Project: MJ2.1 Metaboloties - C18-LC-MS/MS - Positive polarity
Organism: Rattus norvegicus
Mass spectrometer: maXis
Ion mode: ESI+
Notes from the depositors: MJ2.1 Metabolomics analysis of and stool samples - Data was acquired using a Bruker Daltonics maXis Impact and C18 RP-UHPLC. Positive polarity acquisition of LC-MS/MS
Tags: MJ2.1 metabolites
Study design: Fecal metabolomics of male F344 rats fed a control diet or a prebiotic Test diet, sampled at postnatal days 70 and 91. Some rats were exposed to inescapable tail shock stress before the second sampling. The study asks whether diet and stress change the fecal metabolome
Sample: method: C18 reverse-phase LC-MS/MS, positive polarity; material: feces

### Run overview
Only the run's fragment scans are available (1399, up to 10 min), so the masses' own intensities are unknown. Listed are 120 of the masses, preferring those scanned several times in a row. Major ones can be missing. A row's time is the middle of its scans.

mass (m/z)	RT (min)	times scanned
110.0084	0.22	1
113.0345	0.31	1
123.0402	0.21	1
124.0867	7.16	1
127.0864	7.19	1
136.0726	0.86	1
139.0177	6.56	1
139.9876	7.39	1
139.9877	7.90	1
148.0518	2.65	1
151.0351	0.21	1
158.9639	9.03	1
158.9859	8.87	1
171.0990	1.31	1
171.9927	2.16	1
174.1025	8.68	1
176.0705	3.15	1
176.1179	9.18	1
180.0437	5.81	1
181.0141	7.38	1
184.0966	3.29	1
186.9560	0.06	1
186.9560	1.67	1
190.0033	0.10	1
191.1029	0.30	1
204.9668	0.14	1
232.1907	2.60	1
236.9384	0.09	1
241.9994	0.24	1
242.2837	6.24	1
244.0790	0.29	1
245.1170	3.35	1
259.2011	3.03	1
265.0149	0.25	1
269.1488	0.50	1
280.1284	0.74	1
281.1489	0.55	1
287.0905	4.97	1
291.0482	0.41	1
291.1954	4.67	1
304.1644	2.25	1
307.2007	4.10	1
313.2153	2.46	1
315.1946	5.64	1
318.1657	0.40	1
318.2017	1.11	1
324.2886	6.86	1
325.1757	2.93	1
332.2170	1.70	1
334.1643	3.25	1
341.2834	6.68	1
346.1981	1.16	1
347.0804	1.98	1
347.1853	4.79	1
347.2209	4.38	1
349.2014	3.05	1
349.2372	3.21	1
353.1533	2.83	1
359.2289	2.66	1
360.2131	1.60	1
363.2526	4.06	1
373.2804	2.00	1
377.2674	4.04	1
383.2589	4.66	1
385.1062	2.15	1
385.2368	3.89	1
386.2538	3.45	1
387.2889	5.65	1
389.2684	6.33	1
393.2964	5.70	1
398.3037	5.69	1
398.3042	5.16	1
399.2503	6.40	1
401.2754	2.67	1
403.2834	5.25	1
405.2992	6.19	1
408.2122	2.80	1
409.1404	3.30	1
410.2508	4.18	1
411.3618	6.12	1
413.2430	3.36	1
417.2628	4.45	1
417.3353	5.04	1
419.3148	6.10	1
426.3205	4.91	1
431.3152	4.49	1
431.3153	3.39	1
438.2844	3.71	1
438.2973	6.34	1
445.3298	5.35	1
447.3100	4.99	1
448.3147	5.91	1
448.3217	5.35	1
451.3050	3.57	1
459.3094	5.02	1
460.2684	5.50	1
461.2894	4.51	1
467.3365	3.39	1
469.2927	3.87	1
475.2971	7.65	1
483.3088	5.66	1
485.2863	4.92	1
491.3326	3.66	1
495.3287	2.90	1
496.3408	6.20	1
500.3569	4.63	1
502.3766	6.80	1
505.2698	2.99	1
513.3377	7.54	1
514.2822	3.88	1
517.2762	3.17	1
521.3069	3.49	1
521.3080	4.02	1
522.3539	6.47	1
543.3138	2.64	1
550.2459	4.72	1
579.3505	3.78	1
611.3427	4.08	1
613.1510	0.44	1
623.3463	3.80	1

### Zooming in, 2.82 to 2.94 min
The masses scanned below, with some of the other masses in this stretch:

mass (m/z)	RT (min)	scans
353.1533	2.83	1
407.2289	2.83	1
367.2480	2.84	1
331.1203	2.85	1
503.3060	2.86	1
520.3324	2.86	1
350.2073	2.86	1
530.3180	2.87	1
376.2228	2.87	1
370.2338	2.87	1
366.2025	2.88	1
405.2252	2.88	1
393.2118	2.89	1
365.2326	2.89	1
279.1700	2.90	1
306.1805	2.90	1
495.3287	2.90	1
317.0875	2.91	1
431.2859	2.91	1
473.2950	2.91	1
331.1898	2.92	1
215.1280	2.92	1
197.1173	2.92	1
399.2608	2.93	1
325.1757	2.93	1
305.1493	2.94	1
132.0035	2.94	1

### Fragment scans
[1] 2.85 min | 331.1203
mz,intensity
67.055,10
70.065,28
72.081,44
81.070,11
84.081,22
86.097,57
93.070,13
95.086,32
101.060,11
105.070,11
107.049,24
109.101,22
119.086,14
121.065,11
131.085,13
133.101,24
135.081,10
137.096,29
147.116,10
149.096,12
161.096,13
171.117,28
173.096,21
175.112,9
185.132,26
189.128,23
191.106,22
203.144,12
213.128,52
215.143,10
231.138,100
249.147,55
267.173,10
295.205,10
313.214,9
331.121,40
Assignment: Small ions: 171.117 C13H15+, 149.096 C10H13O+, 147.116 C11H15+, 135.081 C9H11O+, 133.101 C10H13+, 131.085 C10H11+, 121.065 C8H9O+, 119.086 C9H11+, 109.101 C8H13+, 107.049 C7H7O+, 105.070 C8H9+, 101.060 C5H9O2+, 95.086 C7H11+, 93.070 C7H9+, 86.097 C5H12N+, 84.081 C5H10N+, 81.070 C6H9+, 72.081 C4H10N+, 70.065 C4H8N+, 67.055 C5H7+. Formula: undetermined. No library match.

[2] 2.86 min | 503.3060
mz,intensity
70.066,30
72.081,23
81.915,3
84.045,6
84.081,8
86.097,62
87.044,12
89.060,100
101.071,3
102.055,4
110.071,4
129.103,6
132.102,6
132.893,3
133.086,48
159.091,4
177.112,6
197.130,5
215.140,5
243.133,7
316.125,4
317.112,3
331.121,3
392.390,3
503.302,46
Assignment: Small ions: 133.086 C6H13O3+, 132.102 C6H14NO2+, 129.103 C6H13N2O+, 89.060 C4H9O2+, 87.044 C4H7O2+, 86.097 C5H12N+, 84.081 C5H10N+, 84.045 C4H6NO+, 72.081 C4H10N+, 70.066 C4H8N+. Candidate ion formulas, none certain: C23H43N4O8+ 0.10. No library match.

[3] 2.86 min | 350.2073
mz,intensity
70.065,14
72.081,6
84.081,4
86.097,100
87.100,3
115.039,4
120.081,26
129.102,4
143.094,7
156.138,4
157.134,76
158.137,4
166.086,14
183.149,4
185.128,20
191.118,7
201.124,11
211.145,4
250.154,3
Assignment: Likely formula C18H27N3O4 ([M+H]+, ion C18H28N3O4+). Likely class: Polypeptides.
Ranked candidates for C18H27N3O4 [M+H]+: Ala-Ile-Phe, CCC(C)C(NC(=O)C(C)N)C(=O)NC(Cc1ccccc1)C(=O)O: 0.08; Leu-Ala-Phe, CC(C)CC(N)C(=O)NC(C)C(=O)NC(Cc1ccccc1)C(=O)O: 0.05; none of these: 0.87
Annotated peaks: 201.124 = C9H17N2O3+; 191.118 = C11H15N2O+; 185.128 = C9H17N2O2+; 183.149 = C10H19N2O+; 166.086 = C9H12NO2+; 157.134 = C8H17N2O+; 120.081 = C8H10N+; 115.039 = C5H7O3+; 86.097 = C5H12N+; 72.081 = C4H10N+; 70.065 = C4H8N+

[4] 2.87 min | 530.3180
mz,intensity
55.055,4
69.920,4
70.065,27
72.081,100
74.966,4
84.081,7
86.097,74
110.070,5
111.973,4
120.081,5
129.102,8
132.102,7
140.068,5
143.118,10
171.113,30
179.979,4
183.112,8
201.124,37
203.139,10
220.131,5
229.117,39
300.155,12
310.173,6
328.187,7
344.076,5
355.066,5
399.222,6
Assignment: Likely formula C24H43N5O8 ([M+H]+, ion C24H44N5O8+). Likely class: Carboxylic acids and derivatives.
Annotated peaks: 399.222 = C18H31N4O6+; 328.187 = C15H26N3O5+; 300.155 = C13H22N3O5+; 229.117 = C10H17N2O4+; 203.139 = C9H19N2O3+; 201.124 = C9H17N2O3+; 183.112 = C9H15N2O2+; 171.113 = C8H15N2O2+; 143.118 = C7H15N2O+; 132.102 = C6H14NO2+; 129.102 = C6H13N2O+; 120.081 = C8H10N+; 110.070 = C5H8N3+; 86.097 = C5H12N+; 84.081 = C5H10N+; 72.081 = C4H10N+; 70.065 = C4H8N+

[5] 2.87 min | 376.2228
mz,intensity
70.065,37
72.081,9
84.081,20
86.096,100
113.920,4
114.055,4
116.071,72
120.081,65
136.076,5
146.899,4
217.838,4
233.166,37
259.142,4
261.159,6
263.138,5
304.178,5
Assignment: [M+H]+ of C20H29N3O4; a weak lead is Leu-Phe-Pro, CC(C)CC(N)C(=O)NC(Cc1ccccc1)C(=O)N1CCCC1C(=O)O or something close to it.
Ranked candidates for C20H29N3O4 [M+H]+: Leu-Phe-Pro, CC(C)CC(N)C(=O)NC(Cc1ccccc1)C(=O)N1CCCC1C(=O)O: 0.25; Ile-Phe-Pro, CCC(C)C(N)C(=O)NC(Cc1ccccc1)C(=O)N1CCCC1C(=O)O: 0.09; Phe-Leu-Pro, CC(C)CC(NC(=O)C(N)Cc1ccccc1)C(=O)N1CCCC1C(=O)O: 0.04; Phe-Ile-Pro, CCC(C)C(NC(=O)C(N)Cc1ccccc1)C(=O)N1CCCC1C(=O)O: 0.04; none of these: 0.58
Annotated peaks: 263.138 = C14H19N2O3+; 261.159 = C15H21N2O2+; 233.166 = C14H21N2O+; 136.076 = C8H10NO+; 120.081 = C8H10N+; 116.071 = C5H10NO2+; 86.096 = C5H12N+; 84.081 = C5H10N+; 72.081 = C4H10N+; 70.065 = C4H8N+

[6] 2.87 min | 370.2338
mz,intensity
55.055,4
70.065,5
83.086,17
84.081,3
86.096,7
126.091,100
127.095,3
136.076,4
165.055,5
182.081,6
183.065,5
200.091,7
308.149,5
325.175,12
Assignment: Tentative composition C18H32N3O5+. Another ion of the same compound would help confirm this.
Annotated peaks: 325.175 = C16H25N2O5+ loss of C2H7N; 200.091 = C9H14NO4+; 183.065 = C9H11O4+; 182.081 = C9H12NO3+; 165.055 = C9H9O3+; 126.091 = C7H12NO+; 86.096 = C5H12N+; 83.086 = C6H11+; 70.065 = C4H8N+; 55.055 = C4H7+

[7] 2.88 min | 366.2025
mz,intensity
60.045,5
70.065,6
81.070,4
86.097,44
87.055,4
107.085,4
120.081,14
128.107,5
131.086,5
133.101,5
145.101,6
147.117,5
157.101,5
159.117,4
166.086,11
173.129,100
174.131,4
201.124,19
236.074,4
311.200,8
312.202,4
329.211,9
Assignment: Likely formula C18H27N3O5 ([M+H]+, ion C18H28N3O5+). Likely class: Polypeptides.
Ranked candidates for C18H27N3O5 [M+H]+: Ser-Leu-Phe, CC(C)CC(NC(=O)C(N)CO)C(=O)NC(Cc1ccccc1)C(=O)O: 0.11; Leu-Ser-Phe, CC(C)CC(N)C(=O)NC(CO)C(=O)NC(Cc1ccccc1)C(=O)O: 0.04; none of these: 0.85
Annotated peaks: 201.124 = C9H17N2O3+; 173.129 = C8H17N2O2+; 166.086 = C9H12NO2+; 157.101 = C12H13+; 147.117 = C11H15+; 145.101 = C11H13+; 133.101 = C10H13+; 131.086 = C10H11+; 128.107 = C7H14NO+; 120.081 = C8H10N+; 107.085 = C8H11+; 87.055 = C3H7N2O+; 86.097 = C5H12N+; 81.070 = C6H9+; 70.065 = C4H8N+; 60.045 = C2H6NO+

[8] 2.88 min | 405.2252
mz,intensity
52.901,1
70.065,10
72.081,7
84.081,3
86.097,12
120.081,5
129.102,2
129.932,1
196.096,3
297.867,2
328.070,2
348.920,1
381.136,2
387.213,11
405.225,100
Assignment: Small ions: 120.081 C8H10N+, 86.097 C5H12N+, 84.081 C5H10N+, 72.081 C4H10N+, 70.065 C4H8N+. Formula: undetermined. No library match.

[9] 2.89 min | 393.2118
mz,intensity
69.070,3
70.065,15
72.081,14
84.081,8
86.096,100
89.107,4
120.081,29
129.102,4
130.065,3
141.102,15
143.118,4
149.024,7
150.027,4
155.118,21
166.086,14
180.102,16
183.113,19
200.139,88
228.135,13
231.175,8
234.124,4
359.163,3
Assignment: Likely formula C19H28N4O5 ([M+H]+, ion C19H29N4O5+). Likely class: Polypeptides.
Annotated peaks: 234.124 = C12H16N3O2+; 231.175 = C16H23O+; 228.135 = C10H18N3O3+; 200.139 = C9H18N3O2+; 183.113 = C9H15N2O2+; 180.102 = C10H14NO2+; 166.086 = C9H12NO2+; 155.118 = C8H15N2O+; 149.024 = C8H5O3+; 141.102 = C7H13N2O+; 120.081 = C8H10N+; 86.096 = C5H12N+; 84.081 = C5H10N+; 72.081 = C4H10N+; 70.065 = C4H8N+

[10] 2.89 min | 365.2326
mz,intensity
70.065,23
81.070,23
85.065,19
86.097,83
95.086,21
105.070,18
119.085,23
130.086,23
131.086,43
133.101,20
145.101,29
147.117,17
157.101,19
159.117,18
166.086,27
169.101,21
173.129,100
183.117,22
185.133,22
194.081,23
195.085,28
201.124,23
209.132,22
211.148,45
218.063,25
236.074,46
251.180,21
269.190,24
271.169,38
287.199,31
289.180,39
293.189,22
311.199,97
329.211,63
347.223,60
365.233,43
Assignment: Mass differences fit H2O to 347.223, 2 H2O to 329.211. Small ions: 173.129 C8H17N2O2+, 159.117 C12H15+, 157.101 C12H13+, 147.117 C11H15+, 145.101 C11H13+, 133.101 C10H13+, 131.086 C10H11+, 130.086 C6H12NO2+, 119.085 C9H11+, 105.070 C8H9+, 95.086 C7H11+, 86.097 C5H12N+, 85.065 C5H9O+, 81.070 C6H9+, 70.065 C4H8N+. Formula: undetermined. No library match.

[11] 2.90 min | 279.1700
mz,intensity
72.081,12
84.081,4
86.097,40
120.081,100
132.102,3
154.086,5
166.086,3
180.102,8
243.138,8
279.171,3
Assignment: [M+H]+ of C15H22N2O3. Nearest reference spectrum H-Phe-Leu-OH, CC(C)CC(NC(=O)C(N)Cc1ccccc1)C(=O)O; the fit is partial, so an isomer is as likely. The spectrum does not separate it from Phenylalanylisoleucine (CCC(C)C(NC(=O)C(N)Cc1ccccc1)C(=O)O). Belongs to Organic acids and derivatives / Carboxylic acids and derivatives.
Annotated peaks: 279.171 = precursor; 132.102 = C6H14NO2+; 120.081 = C8H10N+; 86.097 = C5H12N+; 84.081 = C5H10N+; 72.081 = C4H10N+

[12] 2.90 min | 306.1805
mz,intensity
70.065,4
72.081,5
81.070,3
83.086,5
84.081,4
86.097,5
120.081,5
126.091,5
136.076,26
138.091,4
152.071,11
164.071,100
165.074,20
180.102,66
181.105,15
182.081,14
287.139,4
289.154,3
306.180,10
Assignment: Composition C16H24N3O3+; not identified further. This scan alone may not settle the call.
Annotated peaks: 306.180 = precursor; 182.081 = C9H12NO3+; 180.102 = C10H14NO2+; 164.071 = C9H10NO2+; 152.071 = C8H10NO2+; 136.076 = C8H10NO+; 126.091 = C7H12NO+; 120.081 = C8H10N+; 86.097 = C5H12N+; 84.081 = C5H10N+; 83.086 = C6H11+; 72.081 = C4H10N+

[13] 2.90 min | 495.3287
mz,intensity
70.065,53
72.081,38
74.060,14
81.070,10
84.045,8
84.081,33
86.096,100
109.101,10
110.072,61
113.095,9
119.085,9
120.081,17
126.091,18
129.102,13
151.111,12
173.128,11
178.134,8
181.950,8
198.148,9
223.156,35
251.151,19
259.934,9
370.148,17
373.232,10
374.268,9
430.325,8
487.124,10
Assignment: Likely formula C24H42N6O5 ([M+H]+, ion C24H43N6O5+). This scan alone may not settle the call.
Annotated peaks: 223.156 = C11H19N4O+; 198.148 = C11H20NO2+; 178.134 = C10H16N3+; 173.128 = C8H17N2O2+; 151.111 = C10H15O+; 129.102 = C6H13N2O+; 126.091 = C7H12NO+; 120.081 = C8H10N+; 119.085 = C9H11+; 113.095 = C7H13O+; 110.072 = C5H8N3+; 109.101 = C8H13+; 86.096 = C5H12N+; 84.081 = C5H10N+; 84.045 = C4H6NO+; 81.070 = C6H9+; 74.060 = C3H8NO+; 72.081 = C4H10N+; 70.065 = C4H8N+

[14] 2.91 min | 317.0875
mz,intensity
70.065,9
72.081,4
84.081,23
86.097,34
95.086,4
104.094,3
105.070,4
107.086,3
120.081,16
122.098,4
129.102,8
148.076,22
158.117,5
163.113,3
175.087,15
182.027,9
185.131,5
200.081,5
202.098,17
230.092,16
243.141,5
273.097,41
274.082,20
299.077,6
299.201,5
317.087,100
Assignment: Tentative composition C14H13N4O5+.
Annotated peaks: 317.087 = precursor; 299.077 = C14H11N4O4+ loss of H2O; 274.082 = C13H12N3O4+ loss of HNCO; 273.097 = C13H13N4O3+ loss of CO2; 230.092 = C12H12N3O2+ loss of C2HNO3; 202.098 = C11H12N3O+; 200.081 = C11H10N3O+; 175.087 = C10H11N2O+; 148.076 = C9H10NO+; 120.081 = C8H10N+; 105.070 = C8H9+; 70.065 = C4H8N+

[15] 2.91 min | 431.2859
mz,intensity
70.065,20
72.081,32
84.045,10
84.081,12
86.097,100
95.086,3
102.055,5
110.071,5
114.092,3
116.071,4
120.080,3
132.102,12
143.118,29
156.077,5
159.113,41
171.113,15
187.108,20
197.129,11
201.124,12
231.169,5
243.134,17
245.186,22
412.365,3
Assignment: Likely formula C20H38N4O6 ([M+H]+, ion C20H39N4O6+).
Annotated peaks: 245.186 = C12H25N2O3+; 243.134 = C11H19N2O4+; 231.169 = C11H23N2O3+; 201.124 = C9H17N2O3+; 197.129 = C10H17N2O2+; 187.108 = C8H15N2O3+; 171.113 = C8H15N2O2+; 159.113 = C7H15N2O2+; 156.077 = C6H10N3O2+; 143.118 = C7H15N2O+; 132.102 = C6H14NO2+; 110.071 = C5H8N3+; 102.055 = C4H8NO2+; 86.097 = C5H12N+; 84.081 = C5H10N+; 84.045 = C4H6NO+; 72.081 = C4H10N+; 70.065 = C4H8N+

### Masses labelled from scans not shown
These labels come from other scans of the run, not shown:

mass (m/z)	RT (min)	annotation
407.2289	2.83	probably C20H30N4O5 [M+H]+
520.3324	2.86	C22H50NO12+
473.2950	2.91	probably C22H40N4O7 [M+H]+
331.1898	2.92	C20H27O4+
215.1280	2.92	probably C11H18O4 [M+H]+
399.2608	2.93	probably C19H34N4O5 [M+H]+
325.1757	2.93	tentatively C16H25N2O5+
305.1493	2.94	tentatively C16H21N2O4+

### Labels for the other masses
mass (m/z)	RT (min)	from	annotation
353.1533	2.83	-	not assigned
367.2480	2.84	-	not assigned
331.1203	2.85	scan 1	not assigned
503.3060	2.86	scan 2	not assigned
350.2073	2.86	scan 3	probably C18H27N3O4 [M+H]+
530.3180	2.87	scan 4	probably C24H43N5O8 [M+H]+
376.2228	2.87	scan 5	tentatively Leu-Phe-Pro or an isomer, C20H29N3O4 [M+H]+
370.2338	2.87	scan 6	tentatively C18H32N3O5+
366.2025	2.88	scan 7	probably C18H27N3O5 [M+H]+
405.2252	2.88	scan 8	not assigned
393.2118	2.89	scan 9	probably C19H28N4O5 [M+H]+
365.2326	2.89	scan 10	not assigned
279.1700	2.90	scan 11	tentatively H-Phe-Leu-OH or an isomer, C15H22N2O3 [M+H]+
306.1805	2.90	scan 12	probably C16H24N3O3+
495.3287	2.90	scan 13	probably C24H42N6O5 [M+H]+
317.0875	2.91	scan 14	tentatively C14H13N4O5+
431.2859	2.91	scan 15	probably C20H38N4O6 [M+H]+
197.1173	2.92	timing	probably [M+H-H2O]+ of the molecule that gives 215.1280 (C11H18O4)
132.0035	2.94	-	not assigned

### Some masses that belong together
- At 2.92 min, 2 masses probably come from one molecule, C11H18O4: 215.1280 [M+H]+ and 197.1173 [M+H-H2O]+.